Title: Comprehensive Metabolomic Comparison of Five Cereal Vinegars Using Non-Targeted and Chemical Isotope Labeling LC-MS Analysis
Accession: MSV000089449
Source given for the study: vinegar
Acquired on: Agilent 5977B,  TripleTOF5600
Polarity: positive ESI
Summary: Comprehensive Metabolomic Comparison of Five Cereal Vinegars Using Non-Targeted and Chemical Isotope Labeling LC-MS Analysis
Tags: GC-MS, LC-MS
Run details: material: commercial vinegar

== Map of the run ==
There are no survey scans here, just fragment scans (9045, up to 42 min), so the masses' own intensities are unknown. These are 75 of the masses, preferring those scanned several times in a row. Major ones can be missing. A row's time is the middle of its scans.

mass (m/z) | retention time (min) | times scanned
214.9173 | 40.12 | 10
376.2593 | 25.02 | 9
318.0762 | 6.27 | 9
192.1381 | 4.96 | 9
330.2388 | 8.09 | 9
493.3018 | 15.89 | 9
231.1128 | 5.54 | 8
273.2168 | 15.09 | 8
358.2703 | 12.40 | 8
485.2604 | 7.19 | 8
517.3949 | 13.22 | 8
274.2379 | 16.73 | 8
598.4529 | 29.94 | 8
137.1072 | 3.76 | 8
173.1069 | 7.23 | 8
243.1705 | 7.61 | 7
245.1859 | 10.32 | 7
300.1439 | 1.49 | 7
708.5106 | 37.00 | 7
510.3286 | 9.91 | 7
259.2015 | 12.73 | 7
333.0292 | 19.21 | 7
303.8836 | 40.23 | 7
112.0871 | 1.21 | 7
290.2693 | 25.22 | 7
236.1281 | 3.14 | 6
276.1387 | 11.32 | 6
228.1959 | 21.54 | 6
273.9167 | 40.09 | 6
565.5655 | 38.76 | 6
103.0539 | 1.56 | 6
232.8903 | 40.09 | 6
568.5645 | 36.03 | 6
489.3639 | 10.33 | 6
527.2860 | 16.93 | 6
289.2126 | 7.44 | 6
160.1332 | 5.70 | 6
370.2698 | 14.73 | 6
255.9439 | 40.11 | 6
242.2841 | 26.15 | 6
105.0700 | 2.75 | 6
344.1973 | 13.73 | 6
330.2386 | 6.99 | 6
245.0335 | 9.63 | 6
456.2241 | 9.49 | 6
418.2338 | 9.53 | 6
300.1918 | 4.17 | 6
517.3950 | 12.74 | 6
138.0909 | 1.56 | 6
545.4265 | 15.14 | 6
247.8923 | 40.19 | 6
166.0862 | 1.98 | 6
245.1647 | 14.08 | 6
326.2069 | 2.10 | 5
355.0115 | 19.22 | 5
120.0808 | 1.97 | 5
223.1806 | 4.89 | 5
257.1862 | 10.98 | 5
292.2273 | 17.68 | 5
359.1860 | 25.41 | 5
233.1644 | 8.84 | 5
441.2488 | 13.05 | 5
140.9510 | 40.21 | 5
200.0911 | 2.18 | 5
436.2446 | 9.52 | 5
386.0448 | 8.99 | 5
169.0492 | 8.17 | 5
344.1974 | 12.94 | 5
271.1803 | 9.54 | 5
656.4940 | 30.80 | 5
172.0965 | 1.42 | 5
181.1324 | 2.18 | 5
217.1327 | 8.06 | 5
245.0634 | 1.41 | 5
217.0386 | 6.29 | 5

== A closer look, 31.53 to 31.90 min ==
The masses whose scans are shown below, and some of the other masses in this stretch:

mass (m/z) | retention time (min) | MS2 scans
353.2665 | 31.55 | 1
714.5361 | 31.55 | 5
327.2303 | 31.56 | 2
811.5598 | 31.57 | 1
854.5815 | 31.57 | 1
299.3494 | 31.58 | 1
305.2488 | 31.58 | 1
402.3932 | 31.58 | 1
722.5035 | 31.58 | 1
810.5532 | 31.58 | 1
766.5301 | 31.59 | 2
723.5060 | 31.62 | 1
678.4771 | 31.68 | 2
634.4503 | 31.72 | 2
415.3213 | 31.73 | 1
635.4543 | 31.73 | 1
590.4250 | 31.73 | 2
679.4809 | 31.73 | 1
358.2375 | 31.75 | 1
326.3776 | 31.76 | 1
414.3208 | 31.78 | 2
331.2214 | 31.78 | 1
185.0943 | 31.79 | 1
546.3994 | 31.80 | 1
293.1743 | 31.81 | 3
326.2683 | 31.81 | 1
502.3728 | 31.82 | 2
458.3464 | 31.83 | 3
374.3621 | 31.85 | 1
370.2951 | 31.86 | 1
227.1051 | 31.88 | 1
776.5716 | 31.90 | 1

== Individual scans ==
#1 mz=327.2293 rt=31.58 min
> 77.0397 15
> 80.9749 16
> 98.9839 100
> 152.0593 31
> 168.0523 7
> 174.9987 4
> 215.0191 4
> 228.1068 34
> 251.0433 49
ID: Ion C20H32NaO2+, likely [M+Na]+ of C20H32O2; structure open. Another ion of the same compound would help confirm this.
Fragment ions:
  m/z 77.0397 C6H5+

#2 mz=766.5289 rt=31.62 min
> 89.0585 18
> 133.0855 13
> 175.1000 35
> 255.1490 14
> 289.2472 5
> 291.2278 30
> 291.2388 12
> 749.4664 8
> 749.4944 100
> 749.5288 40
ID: Tentative composition C39H76NO13+. This spectrum alone may not be enough to confirm it.

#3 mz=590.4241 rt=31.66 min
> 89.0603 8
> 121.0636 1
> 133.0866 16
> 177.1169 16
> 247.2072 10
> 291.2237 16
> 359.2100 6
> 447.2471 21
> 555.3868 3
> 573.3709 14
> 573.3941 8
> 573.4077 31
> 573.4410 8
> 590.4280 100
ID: Tentative composition C31H60NO9+.

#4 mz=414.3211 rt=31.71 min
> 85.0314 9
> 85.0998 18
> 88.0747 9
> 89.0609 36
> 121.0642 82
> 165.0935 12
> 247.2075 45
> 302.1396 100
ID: Tentative composition C23H44NO5+.

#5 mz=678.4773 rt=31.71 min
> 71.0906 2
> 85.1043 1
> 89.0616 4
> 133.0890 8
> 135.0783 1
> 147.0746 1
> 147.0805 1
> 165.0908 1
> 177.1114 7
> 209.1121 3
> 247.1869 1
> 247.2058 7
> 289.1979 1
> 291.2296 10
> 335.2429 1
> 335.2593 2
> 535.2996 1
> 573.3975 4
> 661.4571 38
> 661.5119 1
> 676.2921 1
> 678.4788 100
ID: Ion formula C35H68NO11+; adduct and structure open.
Fragment ions:
  m/z 678.4788 C35H68NO11+ precursor
  m/z 661.4571 C35H65O11+ (NH3 lost)
  m/z 573.3975 C31H57O9+
  m/z 335.2593 C21H35O3+
  m/z 247.2058 C17H27O+
  m/z 177.1114 C8H17O4+

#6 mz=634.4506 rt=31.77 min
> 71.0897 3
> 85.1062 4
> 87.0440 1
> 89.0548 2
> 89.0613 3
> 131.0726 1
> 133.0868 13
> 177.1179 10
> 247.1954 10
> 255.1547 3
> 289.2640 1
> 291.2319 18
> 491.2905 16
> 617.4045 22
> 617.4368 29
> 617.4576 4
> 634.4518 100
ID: Ion formula C33H64NO10+; adduct and structure open.

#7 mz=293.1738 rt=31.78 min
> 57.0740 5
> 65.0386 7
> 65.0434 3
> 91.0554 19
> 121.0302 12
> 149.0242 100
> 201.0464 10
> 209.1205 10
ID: Tentatively 2-nonoxycarbonylbenzoic acid, CCCCCCCCCOC(=O)c1ccccc1C(=O)O or a related isomer (C17H24O4, [M+H]+). Class: Benzene and substituted derivatives.
Fragment ions:
  m/z 149.0242 C8H5O3+
  m/z 91.0554 C7H7+
  m/z 65.0386 C5H5+
Chance of each structure for C17H24O4 [M+H]+:
  0.09 2-nonoxycarbonylbenzoic acid, CCCCCCCCCOC(=O)c1ccccc1C(=O)O
  0.08 monoisononyl phthalate, CC(C)CCCCCCOC(=O)c1ccccc1C(=O)O
  0.83 other

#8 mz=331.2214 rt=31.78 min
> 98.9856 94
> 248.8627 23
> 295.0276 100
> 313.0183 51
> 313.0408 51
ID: Tentative composition C19H32NaO3+. Another ion of the same compound would help confirm this.

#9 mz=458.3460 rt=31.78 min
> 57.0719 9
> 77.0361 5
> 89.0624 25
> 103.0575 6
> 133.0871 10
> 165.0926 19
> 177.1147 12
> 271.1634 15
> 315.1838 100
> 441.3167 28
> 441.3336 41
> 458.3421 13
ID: Tentative composition C25H48NO6+. A better scan would help confirm this. Some main peaks are unassigned, so the spectrum may be mixed.

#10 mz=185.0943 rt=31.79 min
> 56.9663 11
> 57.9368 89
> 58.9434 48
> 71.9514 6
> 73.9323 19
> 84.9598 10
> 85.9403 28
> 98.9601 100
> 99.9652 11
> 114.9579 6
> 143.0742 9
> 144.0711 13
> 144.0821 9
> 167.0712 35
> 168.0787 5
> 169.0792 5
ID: Reads as inorganic or metal-containing ion.

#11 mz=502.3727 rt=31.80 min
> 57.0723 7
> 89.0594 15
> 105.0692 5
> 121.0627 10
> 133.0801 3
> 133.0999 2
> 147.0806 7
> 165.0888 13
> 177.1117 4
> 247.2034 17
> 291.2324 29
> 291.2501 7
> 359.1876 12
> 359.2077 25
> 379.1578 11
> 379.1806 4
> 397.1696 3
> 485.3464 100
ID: Tentative composition C27H52NO7+. A better scan would help confirm this.
Fragment ions:
  m/z 485.3464 C27H49O7+ (NH3 lost)
  m/z 359.2077 C18H31O7+
  m/z 147.0806 C10H11O+
  m/z 105.0692 C8H9+
Chance of each structure for C27H48O7 [M+NH4]+:
  0.36 CCCCCCCCCc1ccc(OCCOCCOCCOCCOCCOCCO)cc1
  0.16 CCCCCCCCCc1ccccc1OCCOCCOCCOCCOCCOCCO
  0.03 CCCCCCC(C)(C)c1ccc(OCCOCCOCCOCCOCCOCCO)cc1
  0.45 other

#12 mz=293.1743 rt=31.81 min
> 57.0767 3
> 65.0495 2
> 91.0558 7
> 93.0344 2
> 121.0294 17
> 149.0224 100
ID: Tentative composition C17H25O4+. This spectrum alone may not be enough to confirm it.

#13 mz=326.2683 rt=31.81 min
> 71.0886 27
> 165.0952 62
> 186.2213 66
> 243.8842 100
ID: Tentative composition C19H36NO3+.

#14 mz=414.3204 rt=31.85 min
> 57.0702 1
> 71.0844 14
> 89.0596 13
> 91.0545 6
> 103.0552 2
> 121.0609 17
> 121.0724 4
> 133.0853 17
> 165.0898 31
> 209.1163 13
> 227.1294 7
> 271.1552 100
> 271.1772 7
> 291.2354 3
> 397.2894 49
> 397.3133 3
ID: Ion C23H44NO5+, likely [M+NH4]+ of C23H40O5; structure open.
Fragment ions:
  m/z 271.1552 C14H23O5+
  m/z 227.1294 C12H19O4+
  m/z 209.1163 C12H17O3+
  m/z 91.0545 C7H7+

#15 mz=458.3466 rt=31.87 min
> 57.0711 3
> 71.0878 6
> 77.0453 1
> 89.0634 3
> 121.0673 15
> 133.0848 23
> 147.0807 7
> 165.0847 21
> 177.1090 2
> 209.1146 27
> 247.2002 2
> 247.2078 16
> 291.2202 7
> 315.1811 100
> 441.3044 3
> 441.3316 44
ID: Tentative composition C25H48NO6+.

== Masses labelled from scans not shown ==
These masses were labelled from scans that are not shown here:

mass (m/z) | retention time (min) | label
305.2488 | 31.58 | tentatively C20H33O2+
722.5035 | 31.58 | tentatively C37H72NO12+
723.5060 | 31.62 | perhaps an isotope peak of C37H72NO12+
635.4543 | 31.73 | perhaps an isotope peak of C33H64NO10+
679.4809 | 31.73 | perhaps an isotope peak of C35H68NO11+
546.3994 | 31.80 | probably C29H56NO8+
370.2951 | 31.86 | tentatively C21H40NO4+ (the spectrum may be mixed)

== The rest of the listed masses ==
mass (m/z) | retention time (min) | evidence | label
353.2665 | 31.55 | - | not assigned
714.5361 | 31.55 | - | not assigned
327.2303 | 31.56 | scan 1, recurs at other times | probably C20H32O2 [M+Na]+ (perhaps background, or a peak's tail)
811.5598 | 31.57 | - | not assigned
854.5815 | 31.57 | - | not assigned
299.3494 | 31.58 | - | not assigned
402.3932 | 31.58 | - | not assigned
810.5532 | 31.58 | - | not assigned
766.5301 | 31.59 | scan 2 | tentatively C39H76NO13+
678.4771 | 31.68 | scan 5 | C35H68NO11+, in a PEG-type series, so probably a contaminant
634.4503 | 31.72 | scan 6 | probably C33H64NO10+, in a PEG-type series, so probably a contaminant
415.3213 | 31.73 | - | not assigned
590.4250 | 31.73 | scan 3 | tentatively C31H60NO9+, in a PEG-type series, so probably a contaminant
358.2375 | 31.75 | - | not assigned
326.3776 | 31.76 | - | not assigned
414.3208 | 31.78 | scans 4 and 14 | probably C23H40O5 [M+NH4]+, in a PEG-type series, so probably a contaminant
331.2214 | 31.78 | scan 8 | tentatively C19H32NaO3+
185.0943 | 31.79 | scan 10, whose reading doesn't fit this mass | not assigned
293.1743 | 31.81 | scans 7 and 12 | tentatively 2-nonoxycarbonylbenzoic acid or an isomer, C17H24O4 [M+H]+, usually a lab contaminant
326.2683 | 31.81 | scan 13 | tentatively C19H36NO3+
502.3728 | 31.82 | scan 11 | tentatively C27H52NO7+, in a PEG-type series, so probably a contaminant
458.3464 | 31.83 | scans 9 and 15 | tentatively C25H48NO6+ (the spectrum may be mixed), in a PEG-type series, so probably a contaminant
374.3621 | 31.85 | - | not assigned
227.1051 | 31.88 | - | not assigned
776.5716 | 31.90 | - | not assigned